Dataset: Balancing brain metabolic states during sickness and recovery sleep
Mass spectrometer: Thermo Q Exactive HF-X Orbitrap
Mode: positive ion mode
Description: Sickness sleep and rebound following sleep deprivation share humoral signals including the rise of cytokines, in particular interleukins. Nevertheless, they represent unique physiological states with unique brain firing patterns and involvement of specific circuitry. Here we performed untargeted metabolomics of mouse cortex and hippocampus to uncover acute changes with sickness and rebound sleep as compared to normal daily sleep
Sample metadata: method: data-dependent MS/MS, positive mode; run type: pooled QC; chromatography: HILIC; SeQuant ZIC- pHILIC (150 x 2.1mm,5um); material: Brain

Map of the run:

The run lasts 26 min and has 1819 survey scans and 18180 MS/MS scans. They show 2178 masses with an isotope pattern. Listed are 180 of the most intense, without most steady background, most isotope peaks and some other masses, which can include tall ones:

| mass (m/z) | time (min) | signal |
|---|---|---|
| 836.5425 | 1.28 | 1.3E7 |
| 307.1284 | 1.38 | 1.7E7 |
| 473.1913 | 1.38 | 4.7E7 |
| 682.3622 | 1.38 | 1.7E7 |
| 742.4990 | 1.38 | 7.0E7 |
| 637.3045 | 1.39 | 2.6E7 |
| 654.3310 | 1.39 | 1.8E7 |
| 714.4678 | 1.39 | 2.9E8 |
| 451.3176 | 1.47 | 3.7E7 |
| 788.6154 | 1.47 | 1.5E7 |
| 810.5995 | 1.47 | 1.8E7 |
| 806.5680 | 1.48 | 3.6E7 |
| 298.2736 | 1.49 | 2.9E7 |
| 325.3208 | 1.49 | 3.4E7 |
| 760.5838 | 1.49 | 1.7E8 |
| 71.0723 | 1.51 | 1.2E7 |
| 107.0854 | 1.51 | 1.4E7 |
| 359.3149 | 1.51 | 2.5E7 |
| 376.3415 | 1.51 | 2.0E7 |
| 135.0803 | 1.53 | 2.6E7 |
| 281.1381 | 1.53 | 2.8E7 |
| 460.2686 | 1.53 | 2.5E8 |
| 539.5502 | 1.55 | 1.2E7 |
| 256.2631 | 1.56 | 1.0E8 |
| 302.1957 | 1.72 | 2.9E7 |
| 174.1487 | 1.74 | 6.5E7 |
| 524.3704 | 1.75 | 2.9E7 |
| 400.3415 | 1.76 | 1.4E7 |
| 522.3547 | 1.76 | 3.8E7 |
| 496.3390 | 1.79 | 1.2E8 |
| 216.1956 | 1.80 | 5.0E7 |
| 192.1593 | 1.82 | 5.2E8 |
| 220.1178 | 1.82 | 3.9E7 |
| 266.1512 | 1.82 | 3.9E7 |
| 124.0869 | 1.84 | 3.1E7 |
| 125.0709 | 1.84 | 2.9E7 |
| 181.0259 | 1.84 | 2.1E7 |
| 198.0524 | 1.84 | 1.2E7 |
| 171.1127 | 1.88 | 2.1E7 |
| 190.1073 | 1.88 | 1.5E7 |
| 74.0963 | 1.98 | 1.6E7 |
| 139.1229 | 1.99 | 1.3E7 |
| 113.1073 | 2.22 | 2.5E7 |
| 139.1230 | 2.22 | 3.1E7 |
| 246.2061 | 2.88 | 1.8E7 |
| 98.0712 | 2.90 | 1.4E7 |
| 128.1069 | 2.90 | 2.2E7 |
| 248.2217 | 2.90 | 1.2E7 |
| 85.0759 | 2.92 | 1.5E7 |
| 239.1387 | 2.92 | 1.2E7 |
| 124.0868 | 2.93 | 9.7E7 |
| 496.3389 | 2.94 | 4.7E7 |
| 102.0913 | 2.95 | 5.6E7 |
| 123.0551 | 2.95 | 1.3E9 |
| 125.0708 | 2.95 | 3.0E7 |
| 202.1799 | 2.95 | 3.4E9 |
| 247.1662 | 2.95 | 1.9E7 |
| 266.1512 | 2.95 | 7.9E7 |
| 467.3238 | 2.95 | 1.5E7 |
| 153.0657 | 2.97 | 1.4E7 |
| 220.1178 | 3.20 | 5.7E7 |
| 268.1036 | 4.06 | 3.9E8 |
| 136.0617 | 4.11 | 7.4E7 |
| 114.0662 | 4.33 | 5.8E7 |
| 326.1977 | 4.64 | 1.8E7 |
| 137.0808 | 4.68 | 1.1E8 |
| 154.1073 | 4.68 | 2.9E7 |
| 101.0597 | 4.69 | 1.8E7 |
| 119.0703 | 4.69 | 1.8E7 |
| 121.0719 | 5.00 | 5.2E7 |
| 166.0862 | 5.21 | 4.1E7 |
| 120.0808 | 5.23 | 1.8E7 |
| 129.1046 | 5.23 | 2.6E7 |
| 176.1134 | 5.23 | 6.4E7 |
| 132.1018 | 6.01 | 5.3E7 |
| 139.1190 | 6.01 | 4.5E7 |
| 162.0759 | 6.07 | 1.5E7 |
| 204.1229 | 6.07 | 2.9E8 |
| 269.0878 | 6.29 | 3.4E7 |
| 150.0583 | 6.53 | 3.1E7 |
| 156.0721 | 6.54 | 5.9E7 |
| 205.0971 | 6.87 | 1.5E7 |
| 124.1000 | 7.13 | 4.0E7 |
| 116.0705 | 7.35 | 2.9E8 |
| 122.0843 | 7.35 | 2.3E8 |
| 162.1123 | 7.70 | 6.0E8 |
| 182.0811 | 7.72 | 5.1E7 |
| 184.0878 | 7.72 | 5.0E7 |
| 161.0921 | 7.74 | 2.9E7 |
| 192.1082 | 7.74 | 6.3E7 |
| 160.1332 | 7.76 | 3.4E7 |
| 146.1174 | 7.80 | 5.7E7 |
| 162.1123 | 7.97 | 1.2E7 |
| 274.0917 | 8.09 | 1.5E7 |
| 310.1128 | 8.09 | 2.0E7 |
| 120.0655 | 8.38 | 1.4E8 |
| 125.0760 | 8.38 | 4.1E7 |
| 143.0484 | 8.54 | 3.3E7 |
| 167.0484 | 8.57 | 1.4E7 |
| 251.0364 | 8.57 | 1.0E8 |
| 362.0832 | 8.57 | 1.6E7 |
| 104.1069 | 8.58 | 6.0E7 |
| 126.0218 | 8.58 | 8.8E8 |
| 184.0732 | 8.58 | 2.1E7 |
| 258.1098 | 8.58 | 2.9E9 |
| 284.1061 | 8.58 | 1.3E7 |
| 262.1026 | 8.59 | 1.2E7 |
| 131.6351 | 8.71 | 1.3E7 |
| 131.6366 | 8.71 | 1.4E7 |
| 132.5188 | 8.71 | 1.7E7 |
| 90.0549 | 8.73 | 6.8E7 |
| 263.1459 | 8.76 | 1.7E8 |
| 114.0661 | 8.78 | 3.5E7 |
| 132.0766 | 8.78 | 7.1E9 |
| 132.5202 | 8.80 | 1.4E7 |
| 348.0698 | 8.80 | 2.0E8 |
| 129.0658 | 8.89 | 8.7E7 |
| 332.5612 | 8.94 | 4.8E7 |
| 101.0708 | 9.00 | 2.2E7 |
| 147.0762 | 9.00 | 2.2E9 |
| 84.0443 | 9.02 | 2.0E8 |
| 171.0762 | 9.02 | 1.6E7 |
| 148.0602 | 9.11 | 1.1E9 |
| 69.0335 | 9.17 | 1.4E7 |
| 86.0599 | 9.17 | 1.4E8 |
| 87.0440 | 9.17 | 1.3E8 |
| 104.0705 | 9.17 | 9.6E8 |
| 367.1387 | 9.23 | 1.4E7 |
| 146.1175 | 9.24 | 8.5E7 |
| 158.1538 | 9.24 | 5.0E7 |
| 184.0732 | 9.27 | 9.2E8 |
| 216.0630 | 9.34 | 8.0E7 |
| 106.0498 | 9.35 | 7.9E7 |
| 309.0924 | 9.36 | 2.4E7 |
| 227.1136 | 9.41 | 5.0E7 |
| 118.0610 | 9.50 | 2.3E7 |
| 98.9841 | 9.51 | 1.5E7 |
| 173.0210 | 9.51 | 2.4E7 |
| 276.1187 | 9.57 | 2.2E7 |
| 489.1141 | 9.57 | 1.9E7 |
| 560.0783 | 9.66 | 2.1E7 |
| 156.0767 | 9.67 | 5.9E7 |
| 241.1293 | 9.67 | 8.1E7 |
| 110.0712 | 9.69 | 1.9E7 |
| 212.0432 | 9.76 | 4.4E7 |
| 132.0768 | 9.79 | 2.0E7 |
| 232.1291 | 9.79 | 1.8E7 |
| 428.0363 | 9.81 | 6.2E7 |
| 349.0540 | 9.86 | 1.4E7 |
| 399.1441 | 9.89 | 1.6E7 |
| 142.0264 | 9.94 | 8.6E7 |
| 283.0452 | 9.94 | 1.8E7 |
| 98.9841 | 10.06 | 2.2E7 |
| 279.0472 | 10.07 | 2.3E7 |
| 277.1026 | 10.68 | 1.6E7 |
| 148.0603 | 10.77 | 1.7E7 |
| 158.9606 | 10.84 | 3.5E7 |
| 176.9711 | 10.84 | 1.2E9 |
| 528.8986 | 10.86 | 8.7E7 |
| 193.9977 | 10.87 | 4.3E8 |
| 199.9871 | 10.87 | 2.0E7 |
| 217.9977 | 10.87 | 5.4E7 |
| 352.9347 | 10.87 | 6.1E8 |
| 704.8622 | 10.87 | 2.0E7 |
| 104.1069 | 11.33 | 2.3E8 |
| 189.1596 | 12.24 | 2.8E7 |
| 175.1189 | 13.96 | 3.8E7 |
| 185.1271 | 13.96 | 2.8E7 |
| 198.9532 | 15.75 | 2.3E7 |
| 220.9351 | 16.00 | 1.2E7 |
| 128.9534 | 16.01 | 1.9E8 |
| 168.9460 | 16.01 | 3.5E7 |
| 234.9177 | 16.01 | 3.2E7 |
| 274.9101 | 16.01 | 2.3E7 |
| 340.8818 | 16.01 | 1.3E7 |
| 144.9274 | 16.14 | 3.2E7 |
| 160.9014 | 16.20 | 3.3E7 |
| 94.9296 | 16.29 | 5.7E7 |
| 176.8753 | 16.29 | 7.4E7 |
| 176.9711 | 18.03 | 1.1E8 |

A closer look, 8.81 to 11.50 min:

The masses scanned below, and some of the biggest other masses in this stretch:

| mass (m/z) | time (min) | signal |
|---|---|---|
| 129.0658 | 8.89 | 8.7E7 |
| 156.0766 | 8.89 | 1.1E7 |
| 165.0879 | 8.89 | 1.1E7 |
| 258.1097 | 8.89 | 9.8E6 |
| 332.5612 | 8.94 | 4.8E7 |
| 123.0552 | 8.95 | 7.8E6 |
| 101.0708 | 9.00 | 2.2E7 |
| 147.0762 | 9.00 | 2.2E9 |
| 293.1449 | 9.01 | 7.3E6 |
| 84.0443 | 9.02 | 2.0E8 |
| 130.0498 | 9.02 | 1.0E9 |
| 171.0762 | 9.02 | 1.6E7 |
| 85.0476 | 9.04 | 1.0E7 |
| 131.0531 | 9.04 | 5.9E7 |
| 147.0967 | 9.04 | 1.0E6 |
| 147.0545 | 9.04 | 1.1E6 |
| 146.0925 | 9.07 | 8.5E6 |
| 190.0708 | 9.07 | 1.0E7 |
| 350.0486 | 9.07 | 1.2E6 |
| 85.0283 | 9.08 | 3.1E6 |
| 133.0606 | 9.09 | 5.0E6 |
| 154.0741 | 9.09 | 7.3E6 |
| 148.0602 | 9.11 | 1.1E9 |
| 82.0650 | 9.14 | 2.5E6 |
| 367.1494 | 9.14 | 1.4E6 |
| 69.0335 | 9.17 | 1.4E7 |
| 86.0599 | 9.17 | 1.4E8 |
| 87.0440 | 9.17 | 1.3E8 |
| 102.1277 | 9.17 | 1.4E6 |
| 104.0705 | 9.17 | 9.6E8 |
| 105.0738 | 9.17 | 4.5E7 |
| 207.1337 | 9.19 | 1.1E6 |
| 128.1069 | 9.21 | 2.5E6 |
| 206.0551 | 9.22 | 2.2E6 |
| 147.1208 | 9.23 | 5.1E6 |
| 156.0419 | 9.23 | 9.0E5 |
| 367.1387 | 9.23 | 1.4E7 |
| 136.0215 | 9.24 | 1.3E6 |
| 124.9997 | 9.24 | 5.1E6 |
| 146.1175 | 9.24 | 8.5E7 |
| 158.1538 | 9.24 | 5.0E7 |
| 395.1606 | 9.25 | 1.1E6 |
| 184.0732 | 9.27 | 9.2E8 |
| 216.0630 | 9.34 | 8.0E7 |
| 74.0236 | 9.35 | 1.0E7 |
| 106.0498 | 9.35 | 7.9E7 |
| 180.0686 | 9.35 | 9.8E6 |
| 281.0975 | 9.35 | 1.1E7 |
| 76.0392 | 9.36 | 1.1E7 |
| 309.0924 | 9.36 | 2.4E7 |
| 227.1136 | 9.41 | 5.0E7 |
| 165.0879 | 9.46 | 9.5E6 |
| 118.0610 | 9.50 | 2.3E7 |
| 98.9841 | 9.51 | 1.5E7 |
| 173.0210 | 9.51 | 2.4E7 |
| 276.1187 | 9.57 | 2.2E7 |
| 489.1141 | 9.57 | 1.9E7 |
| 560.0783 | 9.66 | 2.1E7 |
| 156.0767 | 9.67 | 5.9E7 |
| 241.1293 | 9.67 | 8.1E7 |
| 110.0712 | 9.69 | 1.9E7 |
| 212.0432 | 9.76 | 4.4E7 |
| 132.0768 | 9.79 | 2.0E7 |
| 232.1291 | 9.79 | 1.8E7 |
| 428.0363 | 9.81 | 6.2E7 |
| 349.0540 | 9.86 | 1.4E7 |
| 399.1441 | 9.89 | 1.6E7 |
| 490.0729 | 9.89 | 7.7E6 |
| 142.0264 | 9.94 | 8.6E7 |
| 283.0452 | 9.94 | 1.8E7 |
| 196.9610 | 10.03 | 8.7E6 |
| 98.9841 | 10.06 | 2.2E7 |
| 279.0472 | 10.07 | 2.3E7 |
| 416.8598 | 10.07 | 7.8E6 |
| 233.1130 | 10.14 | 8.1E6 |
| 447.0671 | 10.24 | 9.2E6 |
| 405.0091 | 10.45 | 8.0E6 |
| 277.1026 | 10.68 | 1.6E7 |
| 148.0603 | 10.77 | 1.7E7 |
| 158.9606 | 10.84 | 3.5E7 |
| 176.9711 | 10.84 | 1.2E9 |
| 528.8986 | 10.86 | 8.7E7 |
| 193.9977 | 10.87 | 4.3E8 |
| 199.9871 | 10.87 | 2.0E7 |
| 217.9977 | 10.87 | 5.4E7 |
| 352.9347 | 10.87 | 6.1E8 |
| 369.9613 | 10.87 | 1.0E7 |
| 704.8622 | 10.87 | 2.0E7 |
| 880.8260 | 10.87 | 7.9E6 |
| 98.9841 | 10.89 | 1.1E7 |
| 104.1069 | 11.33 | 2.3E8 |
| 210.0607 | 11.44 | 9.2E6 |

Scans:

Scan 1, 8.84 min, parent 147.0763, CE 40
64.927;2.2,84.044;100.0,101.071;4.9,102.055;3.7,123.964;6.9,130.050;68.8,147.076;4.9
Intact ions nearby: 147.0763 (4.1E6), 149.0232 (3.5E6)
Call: [M+H]+ of Glutamine (C5H10N2O3); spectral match. NC(CCC(=N)O)C(=O)O.
Assigned peaks: 84.044 C4H6NO+; 101.071 C4H9N2O+; 102.055 C4H8NO2+; 130.050 C5H8NO3+; 147.076 precursor

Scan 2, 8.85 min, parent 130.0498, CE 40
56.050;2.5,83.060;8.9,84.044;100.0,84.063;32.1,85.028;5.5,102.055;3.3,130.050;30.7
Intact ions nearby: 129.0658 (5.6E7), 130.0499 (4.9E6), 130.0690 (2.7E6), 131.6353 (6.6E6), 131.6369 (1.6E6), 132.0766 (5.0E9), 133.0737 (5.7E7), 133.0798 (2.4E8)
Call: Comes out with scan 1, and together they fit one molecule, C5H10N2O3, as [M+H]+ there and [M+H-NH3]+ here. That would make the ion C5H8NO3+.
Assigned peaks: 84.044 C4H6NO+; 85.028 C4H5O2+; 130.050 precursor
Candidates, with the chance of each: Pyroglutamic acid, O=C1CCC(C(=O)O)N1 as [M+H]+, p=0.21; glutamic acid, NC(CCC(=O)O)C(=O)O as [M+H-H2O]+, p=0.06; 4-Oxoproline, O=C1CNC(C(=O)O)C1 as [M+H]+, p=0.06; not listed, p=0.67

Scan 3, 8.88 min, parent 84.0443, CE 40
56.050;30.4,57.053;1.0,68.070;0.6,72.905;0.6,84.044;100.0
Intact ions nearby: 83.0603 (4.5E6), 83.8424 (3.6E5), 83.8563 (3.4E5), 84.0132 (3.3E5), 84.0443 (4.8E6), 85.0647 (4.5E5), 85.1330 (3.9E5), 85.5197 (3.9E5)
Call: Elutes with scan 1, whose fragments include this mass, so it may be a piece broken off in the ion source. From this scan alone: Ion formula C4H6NO+; adduct and structure open. Possibly formed in the source. (p = 0.98).
Assigned peaks: 56.050 C3H6N+; 84.044 precursor

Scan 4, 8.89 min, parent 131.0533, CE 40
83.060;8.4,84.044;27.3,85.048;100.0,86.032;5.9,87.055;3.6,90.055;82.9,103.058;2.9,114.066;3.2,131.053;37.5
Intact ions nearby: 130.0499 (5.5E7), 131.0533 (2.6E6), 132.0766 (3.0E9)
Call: Likely formula C5H7NO3 ([M+H]+, ion C5H8NO3+). The selected precursor is its M+1 isotope peak. (p = 0.83)

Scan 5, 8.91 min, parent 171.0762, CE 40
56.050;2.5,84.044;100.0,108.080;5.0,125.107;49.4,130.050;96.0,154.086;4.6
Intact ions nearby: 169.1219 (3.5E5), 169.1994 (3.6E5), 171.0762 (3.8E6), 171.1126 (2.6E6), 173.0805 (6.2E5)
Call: Ion formula C7H11N2O3+; adduct and structure open. (p = 1.00).
Assigned peaks: 84.044 C4H6NO+; 130.050 C5H8NO3+

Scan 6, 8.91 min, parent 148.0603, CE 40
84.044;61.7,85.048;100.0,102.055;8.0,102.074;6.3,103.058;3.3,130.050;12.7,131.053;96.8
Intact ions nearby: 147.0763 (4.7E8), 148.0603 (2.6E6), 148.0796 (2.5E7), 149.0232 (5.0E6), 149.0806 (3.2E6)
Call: Ion formula C5H10NO4+; adduct and structure open. Possibly formed in the source. Much of the strong signal is not assigned to this ion. The spectrum may be mixed.

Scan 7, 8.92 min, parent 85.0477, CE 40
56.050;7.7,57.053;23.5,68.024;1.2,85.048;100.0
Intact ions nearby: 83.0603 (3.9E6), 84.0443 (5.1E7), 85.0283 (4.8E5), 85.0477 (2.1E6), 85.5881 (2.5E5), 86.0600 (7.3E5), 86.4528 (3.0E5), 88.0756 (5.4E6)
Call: Ion formula C4H6NO+; adduct and structure open. The selected precursor is its M+1 isotope peak.

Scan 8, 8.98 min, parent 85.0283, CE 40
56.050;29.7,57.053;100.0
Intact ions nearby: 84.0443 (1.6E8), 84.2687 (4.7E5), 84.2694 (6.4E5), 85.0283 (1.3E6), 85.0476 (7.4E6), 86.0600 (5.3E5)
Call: Likely formula C4H4O2 ([M+H]+, ion C4H5O2+). The spectrum may be mixed.

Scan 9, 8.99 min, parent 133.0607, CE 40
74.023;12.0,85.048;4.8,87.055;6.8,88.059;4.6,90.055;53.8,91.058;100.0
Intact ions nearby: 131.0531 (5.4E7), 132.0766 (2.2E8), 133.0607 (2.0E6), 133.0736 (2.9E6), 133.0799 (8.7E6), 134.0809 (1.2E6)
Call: Ion formula C4H9N2O3+; adduct and structure open. The spectrum may be mixed.

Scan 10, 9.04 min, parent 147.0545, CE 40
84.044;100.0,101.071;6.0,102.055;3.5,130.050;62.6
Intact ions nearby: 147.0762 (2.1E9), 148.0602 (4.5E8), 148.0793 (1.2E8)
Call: Small ions: 84.044 C4H6NO+. Possible markers: 84.044 (glutamate or glutamine fragment). The spectrum may be mixed.

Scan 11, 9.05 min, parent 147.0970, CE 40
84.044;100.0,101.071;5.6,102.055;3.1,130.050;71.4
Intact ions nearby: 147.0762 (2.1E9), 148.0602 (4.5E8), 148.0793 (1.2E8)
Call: Unassigned. The spectrum may be mixed.

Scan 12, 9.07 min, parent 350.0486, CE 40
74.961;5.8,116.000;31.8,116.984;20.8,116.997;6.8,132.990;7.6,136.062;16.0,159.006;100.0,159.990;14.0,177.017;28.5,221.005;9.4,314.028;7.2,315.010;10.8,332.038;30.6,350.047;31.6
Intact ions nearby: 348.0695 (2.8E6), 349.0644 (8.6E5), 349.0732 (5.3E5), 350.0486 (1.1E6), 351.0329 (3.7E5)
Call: Mass differences fit H2O to 332.038, H2O + NH3 to 315.010. Small ions: 136.062 C5H6N5+. Possible markers: 136.062 (protonated adenine).

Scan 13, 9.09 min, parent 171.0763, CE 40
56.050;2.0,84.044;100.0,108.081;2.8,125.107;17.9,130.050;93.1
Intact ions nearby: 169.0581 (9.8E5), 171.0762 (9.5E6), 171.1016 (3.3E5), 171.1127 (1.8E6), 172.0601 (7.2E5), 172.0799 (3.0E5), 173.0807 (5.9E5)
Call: Ion formula C7H11N2O3+; adduct and structure open. (p = 1.00).
Assigned peaks: 84.044 C4H6NO+; 130.050 C5H8NO3+

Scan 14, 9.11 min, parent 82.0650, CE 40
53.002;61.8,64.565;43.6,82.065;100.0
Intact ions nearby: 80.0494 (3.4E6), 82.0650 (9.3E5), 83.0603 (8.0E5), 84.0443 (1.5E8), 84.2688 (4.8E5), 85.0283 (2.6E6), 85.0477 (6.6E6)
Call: Ion formula C5H8N+; adduct and structure open. Possibly formed in the source.

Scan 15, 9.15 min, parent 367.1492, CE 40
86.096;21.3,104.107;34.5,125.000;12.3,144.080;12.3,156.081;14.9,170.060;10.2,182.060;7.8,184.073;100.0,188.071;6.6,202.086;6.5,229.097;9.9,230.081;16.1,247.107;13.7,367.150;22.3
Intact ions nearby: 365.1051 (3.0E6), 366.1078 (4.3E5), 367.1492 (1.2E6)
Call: Ranked ion formulas (unconfirmed): C17H23N2O7+ 0.83. The first would be C17H22N2O7 as [M+H]+. If C17H23N2O7+: peaks explained: 247.107 C13H15N2O3+, 230.081 C13H12NO3+, 229.097 C13H13N2O2+, 202.086 C12H12NO2+, 188.071 C11H10NO2+, 182.060 C12H8NO+, 170.060 C11H8NO+, 156.081 C11H10N+, 144.080 C10H10N+, 104.107 C5H14NO+, 86.096 C5H12N+.

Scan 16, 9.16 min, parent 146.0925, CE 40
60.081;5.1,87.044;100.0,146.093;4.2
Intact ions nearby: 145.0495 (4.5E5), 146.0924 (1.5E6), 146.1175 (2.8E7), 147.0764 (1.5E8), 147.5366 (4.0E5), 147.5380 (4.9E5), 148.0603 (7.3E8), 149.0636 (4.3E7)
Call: C5H11N3O2, seen as [M+H]+; assigned to 4-guanidinobutanoic acid, NC(N)=NCCCC(=O)O. (p = 1.00). Likely class: Carboxylic acids and derivatives.
Assigned peaks: 60.081 C3H10N+; 87.044 C4H7O2+; 146.093 precursor
Candidates for C5H11N3O2 [M+H]+, with the chance of each: 4-guanidinobutanoic acid, NC(N)=NCCCC(=O)O, p=1.00; not listed, p=0.00

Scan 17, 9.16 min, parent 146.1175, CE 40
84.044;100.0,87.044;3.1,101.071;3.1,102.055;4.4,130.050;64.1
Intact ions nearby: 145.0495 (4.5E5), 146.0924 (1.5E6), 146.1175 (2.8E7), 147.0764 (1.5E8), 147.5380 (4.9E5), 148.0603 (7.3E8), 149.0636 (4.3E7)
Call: Ion formula C7H16NO2+; adduct and structure open. (p = 1.00).
Assigned peaks: 84.044 C4H6NO+; 102.055 C4H8NO2+

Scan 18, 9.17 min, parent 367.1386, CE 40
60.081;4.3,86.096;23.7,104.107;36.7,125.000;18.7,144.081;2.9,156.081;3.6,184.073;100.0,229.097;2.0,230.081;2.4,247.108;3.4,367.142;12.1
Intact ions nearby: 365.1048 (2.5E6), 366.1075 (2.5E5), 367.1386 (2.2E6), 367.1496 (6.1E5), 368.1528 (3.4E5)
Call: Ion formula C10H29N2O8P2+; adduct and structure open. This ion alone may not settle the call. (p = 0.96).
Assigned peaks: 60.081 C3H10N+; 86.096 C5H12N+; 104.107 C5H14NO+; 125.000 C2H6O4P+; 184.073 C5H15NO4P+; 367.142 precursor

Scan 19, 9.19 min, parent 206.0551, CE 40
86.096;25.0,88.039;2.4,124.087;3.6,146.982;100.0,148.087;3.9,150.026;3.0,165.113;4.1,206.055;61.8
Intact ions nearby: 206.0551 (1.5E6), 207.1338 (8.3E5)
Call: [M+Na]+ of C5H14NO4P, probably Phosphocholine, C[N+](C)(C)CCOP(=O)([O-])O. (p = 0.81).
Assigned peaks: 86.096 C5H12N+; 146.982 C2H5NaO4P+; 206.055 precursor
Candidates for C5H14NO4P [M+Na]+, with the chance of each: Phosphocholine, C[N+](C)(C)CCOP(=O)([O-])O, p=0.81; not listed, p=0.19

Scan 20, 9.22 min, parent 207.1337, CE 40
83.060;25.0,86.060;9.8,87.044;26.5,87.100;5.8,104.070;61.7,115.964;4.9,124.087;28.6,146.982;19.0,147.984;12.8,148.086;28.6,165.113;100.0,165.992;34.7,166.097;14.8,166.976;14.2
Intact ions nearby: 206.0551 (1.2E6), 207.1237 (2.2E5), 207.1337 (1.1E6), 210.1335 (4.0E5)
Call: Possibly a dimer of the ion at 104.070. Small ions: 165.113 C8H13N4+, 148.086 C8H10N3+, 124.087 C6H10N3+, 104.070 C4H10NO2+, 87.044 C4H7O2+, 86.060 C4H8NO+.

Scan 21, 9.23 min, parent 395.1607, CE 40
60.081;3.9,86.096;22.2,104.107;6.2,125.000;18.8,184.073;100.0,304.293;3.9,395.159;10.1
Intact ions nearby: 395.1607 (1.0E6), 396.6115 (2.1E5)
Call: Small ions: 104.107 C5H14NO+, 86.096 C5H12N+. Ranked ion formulas (unconfirmed): C20H25ClN4NaO+ 0.12.

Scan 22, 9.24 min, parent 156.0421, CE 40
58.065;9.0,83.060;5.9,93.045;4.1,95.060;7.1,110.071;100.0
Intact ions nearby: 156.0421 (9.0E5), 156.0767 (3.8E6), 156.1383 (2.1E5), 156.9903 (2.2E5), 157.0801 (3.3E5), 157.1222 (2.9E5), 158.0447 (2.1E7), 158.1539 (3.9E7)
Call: Best ion formula, uncertain: C3H11NO4P+. The call may need more than this one scan. Much of the strong signal is not assigned to this ion. The spectrum may be mixed.

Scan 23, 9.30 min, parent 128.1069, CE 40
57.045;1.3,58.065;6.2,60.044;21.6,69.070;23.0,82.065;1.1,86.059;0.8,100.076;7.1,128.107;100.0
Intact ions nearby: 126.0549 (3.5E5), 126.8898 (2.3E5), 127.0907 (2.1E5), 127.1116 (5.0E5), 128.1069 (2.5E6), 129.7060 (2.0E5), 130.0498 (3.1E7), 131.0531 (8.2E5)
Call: Ion formula C7H14NO+; adduct and structure open. (p = 1.00).
Assigned peaks: 58.065 C3H8N+; 60.044 C2H6NO+; 69.070 C5H9+; 82.065 C5H8N+; 100.076 C5H10NO+; 128.107 precursor

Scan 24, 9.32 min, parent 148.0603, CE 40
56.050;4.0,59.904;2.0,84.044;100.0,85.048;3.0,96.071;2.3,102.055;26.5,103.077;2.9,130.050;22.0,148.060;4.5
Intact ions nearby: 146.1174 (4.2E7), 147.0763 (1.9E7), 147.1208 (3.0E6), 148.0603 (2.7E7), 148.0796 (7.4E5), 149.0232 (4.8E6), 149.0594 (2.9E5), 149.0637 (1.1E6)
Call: Putatively glutamic acid (C5H9NO4, [M+H]+): NC(CCC(=O)O)C(=O)O.
Assigned peaks: 56.050 C3H6N+; 84.044 C4H6NO+; 102.055 C4H8NO2+; 130.050 C5H8NO3+; 148.060 precursor

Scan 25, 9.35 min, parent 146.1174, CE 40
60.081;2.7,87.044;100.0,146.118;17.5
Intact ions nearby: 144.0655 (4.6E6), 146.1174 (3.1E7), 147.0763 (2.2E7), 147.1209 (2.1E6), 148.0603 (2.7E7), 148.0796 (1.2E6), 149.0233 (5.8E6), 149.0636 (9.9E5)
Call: Ion formula C7H16NO2+; adduct and structure open. (p = 1.00).
Assigned peaks: 87.044 C4H7O2+; 146.118 precursor

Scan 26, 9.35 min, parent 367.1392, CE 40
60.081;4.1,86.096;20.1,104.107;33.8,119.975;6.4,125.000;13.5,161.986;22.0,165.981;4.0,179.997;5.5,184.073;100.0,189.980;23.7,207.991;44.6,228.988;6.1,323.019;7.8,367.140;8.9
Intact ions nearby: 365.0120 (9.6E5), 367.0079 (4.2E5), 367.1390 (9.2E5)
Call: Appears at about the same time as scan 19, and the two masses fit one molecule, C5H14NO4P, as [M+Na]+ there and [2M+H]+ here. The ion is then C10H29N2O8P2+.
Assigned peaks: 60.081 C3H10N+; 86.096 C5H12N+; 104.107 C5H14NO+; 125.000 C2H6O4P+; 165.981 C3H6NO3P2+; 179.997 C4H8NO3P2+; 184.073 C5H15NO4P+; 367.140 precursor

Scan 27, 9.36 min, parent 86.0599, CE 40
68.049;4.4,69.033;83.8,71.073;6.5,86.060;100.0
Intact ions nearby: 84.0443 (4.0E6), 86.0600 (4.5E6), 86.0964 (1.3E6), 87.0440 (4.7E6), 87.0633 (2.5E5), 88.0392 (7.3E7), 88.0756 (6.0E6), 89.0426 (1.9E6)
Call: Ion formula C4H8NO+; adduct and structure open. (p = 1.00).
Assigned peaks: 68.049 C4H6N+; 69.033 C4H5O+; 86.060 precursor

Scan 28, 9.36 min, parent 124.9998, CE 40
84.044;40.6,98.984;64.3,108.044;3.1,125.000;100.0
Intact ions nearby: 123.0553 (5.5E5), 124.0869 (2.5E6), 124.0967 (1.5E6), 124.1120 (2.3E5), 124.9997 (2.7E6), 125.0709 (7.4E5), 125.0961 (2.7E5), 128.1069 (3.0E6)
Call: Elutes with scan 18, whose fragments include this mass, so it may be a piece formed before the scan. From this scan alone: Ion formula C2H6O4P+; adduct and structure open. Possibly formed in the source. (p = 1.00).
Assigned peaks: 98.984 H4O4P+; 125.000 precursor

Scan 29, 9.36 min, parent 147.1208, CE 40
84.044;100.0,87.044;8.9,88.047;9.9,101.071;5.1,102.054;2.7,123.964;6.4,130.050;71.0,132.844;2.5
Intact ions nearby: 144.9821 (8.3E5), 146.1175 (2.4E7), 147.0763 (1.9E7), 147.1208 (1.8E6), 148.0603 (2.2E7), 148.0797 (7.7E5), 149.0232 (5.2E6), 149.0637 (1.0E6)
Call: Ion formula C7H16NO2+; adduct and structure open. The selected precursor is its M+1 isotope peak. (p = 0.97) The spectrum may be mixed.

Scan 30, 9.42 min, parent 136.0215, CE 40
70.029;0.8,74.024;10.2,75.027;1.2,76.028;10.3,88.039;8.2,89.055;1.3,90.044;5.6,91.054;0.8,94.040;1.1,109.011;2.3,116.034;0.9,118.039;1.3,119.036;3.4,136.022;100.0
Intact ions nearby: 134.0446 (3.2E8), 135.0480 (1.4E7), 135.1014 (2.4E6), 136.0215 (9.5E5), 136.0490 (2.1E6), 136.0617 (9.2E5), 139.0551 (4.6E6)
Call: Best ion formula, uncertain: C7H6NS+. A better scan would help confirm this. The spectrum may be mixed.

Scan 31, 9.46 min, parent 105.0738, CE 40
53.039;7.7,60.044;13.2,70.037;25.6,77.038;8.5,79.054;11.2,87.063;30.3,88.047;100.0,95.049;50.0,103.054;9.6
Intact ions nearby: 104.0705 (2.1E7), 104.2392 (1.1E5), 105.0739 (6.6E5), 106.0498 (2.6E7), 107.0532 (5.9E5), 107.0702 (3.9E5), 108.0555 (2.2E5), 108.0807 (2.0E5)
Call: Best ion formula, uncertain: C4H10NO2+. The selected precursor is its M+1 isotope peak.

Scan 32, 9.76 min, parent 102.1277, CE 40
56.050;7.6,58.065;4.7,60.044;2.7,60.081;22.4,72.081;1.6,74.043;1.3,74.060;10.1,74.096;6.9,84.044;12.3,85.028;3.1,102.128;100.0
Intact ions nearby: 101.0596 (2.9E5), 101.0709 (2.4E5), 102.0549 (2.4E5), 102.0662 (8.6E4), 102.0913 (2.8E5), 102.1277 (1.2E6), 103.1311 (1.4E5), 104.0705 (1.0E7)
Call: Ion formula C6H16N+; adduct and structure open.

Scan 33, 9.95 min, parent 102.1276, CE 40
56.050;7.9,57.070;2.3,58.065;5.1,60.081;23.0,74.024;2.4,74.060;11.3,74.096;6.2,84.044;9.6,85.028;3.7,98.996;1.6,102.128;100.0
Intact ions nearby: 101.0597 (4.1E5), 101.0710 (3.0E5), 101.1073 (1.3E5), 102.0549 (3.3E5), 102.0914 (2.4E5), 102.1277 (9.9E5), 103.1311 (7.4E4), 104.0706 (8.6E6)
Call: Ion formula C6H16N+; adduct and structure open. (p = 1.00).
Assigned peaks: 57.070 C4H9+; 58.065 C3H8N+; 60.081 C3H10N+; 74.096 C4H12N+; 102.128 precursor

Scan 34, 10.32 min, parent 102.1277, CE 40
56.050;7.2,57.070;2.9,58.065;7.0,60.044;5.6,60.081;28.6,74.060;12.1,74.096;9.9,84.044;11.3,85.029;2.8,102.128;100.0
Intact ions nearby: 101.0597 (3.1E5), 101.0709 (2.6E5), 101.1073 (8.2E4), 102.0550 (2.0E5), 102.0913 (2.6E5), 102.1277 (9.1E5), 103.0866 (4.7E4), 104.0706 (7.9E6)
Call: Ion formula C6H16N+; adduct and structure open. (p = 0.99). Likely class: Organonitrogen compounds.
Assigned peaks: 57.070 C4H9+; 58.065 C3H8N+; 60.081 C3H10N+; 74.096 C4H12N+; 102.128 precursor

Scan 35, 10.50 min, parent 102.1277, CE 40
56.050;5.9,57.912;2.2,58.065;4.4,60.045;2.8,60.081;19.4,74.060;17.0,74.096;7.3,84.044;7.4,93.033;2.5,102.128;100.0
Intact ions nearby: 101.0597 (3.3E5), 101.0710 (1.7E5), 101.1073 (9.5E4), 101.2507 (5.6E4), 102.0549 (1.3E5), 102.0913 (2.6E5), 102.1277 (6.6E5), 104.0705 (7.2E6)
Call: Ion formula C6H16N+; adduct and structure open.

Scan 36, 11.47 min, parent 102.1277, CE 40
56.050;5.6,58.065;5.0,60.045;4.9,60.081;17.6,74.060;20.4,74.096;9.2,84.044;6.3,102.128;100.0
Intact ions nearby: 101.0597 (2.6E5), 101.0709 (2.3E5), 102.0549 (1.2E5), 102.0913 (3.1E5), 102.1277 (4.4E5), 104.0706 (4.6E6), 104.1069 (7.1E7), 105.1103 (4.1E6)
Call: Ion formula C6H16N+; adduct and structure open. The spectrum may be mixed.

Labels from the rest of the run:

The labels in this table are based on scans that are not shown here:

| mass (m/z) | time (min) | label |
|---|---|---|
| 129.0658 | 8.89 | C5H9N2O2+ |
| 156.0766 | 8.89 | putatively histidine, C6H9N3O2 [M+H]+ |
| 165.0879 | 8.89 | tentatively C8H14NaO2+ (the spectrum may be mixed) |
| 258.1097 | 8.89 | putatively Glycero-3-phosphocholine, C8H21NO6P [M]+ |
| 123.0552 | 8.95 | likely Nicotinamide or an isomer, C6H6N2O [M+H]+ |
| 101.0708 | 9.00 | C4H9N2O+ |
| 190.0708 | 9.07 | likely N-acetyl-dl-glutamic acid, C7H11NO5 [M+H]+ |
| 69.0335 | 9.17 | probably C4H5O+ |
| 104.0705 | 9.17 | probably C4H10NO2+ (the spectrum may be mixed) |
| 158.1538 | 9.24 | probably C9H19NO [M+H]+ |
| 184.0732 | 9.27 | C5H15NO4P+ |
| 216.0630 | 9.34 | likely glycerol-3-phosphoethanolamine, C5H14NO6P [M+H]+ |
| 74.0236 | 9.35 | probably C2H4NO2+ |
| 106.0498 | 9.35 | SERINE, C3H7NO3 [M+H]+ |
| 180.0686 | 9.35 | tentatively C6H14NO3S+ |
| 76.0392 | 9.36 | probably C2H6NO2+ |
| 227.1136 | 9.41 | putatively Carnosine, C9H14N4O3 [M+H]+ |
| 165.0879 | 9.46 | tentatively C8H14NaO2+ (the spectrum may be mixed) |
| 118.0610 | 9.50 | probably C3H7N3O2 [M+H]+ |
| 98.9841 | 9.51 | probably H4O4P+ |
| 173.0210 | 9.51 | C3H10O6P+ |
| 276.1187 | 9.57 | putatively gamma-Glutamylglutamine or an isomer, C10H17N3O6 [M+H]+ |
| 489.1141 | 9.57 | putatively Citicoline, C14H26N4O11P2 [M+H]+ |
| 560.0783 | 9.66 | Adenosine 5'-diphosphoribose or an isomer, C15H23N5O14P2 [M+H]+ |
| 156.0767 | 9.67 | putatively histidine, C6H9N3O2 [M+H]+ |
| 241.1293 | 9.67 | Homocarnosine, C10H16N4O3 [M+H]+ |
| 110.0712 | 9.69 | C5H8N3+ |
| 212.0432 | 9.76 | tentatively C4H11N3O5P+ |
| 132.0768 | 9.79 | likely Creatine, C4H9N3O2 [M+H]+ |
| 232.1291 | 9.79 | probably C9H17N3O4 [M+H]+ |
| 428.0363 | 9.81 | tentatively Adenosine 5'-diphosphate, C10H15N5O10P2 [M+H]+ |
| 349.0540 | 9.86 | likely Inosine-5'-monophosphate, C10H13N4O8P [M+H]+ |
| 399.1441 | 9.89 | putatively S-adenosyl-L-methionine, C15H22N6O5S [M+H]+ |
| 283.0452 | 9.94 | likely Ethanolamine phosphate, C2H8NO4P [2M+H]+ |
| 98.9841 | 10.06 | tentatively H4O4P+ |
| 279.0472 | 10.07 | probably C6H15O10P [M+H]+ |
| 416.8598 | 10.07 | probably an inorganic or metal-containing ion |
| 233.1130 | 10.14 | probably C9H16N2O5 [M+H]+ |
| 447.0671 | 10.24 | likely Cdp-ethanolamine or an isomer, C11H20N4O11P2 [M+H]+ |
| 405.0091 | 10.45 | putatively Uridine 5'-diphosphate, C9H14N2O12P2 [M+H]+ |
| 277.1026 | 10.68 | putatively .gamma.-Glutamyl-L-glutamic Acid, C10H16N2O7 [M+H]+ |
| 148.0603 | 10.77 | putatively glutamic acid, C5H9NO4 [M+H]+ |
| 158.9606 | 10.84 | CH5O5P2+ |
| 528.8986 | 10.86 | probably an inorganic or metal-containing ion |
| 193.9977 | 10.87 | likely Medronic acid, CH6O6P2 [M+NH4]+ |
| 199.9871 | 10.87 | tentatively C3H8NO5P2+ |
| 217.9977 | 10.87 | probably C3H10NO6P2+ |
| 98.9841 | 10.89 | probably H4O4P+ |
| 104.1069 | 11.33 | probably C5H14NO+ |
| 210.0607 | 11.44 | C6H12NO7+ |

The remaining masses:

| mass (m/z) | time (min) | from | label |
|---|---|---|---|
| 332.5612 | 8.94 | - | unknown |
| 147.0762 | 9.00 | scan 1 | putatively Glutamine, C5H10N2O3 [M+H]+ |
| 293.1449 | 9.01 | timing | probably [2M+H]+ of the molecule that gives 147.0762 (putatively Glutamine) |
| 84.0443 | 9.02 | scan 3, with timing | C4H6NO+, probably an in-source fragment of the molecule that gives 147.0762 (putatively Glutamine) |
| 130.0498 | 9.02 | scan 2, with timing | probably [M+H-NH3]+ of the molecule that gives 147.0762 (putatively Glutamine) |
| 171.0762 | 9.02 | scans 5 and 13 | C7H11N2O3+ |
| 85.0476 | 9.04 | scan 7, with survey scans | probably an isotope peak of 84.0443 |
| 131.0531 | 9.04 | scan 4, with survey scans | probably an isotope peak of 130.0498 |
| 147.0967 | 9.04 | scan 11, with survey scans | probably an isotope peak of 146.0925 |
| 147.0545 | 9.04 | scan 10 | unknown |
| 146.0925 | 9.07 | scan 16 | 4-guanidinobutanoic acid, C5H11N3O2 [M+H]+ |
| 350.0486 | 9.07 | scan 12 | unknown |
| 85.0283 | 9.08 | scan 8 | probably C4H4O2 [M+H]+ (the spectrum may be mixed) |
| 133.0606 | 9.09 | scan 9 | probably C4H9N2O3+ (the spectrum may be mixed) |
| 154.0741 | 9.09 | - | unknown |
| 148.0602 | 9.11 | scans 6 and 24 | putatively glutamic acid, C5H9NO4 [M+H]+ |
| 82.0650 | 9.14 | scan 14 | probably C5H8N+ |
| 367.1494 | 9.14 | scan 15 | unknown |
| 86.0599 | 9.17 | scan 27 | C4H8NO+ |
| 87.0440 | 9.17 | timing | probably [M+H-NH3]+ of the molecule that gives 104.0705 (C4H9NO2) |
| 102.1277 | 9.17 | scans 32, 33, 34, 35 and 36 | probably C6H16N+ |
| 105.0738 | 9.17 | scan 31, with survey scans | probably an isotope peak of 104.0705 |
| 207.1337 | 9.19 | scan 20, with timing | probably [2M+H]+ of the molecule that gives 104.0705 (C4H9NO2) |
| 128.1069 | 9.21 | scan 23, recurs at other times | C7H14NO+ (perhaps background, or a peak's tail) |
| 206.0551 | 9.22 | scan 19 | likely Phosphocholine, C5H14NO4P [M+Na]+ |
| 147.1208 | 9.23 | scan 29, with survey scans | probably an isotope peak of 146.1175 |
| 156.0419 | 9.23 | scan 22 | tentatively C3H11NO4P+ (the spectrum may be mixed) |
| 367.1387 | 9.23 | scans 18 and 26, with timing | probably [2M+H]+ of the molecule that gives 206.0551 (likely Phosphocholine) |
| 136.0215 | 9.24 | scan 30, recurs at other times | tentatively C7H6NS+ (the spectrum may be mixed) (perhaps background, or a peak's tail) |
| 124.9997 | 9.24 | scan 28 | C2H6O4P+ |
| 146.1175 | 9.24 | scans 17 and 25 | C7H16NO2+ |
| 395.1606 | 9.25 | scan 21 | unknown |
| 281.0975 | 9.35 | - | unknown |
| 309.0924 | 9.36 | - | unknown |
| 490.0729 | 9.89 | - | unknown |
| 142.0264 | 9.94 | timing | probably [M+H]+ of the molecule that gives 283.0452 (likely Ethanolamine phosphate) |
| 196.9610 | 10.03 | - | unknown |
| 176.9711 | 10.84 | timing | probably [M+H]+ of the molecule that gives 193.9977 (likely Medronic acid) |
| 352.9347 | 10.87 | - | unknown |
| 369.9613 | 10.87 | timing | probably [2M+NH4]+ of the molecule that gives 193.9977 (likely Medronic acid) |
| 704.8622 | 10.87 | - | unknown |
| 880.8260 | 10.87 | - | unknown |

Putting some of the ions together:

- At 9.00 min, 4 masses probably come from one molecule, putatively Glutamine (C5H10N2O3): 147.0762 [M+H]+, 293.1449 [2M+H]+, 130.0498 [M+H-NH3]+ and 84.0443 fragment.
- At 9.17 min, 3 masses probably come from one molecule, C4H9NO2: 104.0705 [M+H]+, 207.1337 [2M+H]+ and 87.0440 [M+H-NH3]+.
- At 9.22 min, 2 masses probably come from one molecule, likely Phosphocholine (C5H14NO4P): 206.0551 [M+Na]+ and 367.1387 [2M+H]+.
- At 9.94 min, 2 masses probably come from one molecule, likely Ethanolamine phosphate (C2H8NO4P): 283.0452 [2M+H]+ and 142.0264 [M+H]+.
- At 10.87 min, 3 masses probably come from one molecule, likely Medronic acid (CH6O6P2): 193.9977 [M+NH4]+, 176.9711 [M+H]+ and 369.9613 [2M+NH4]+.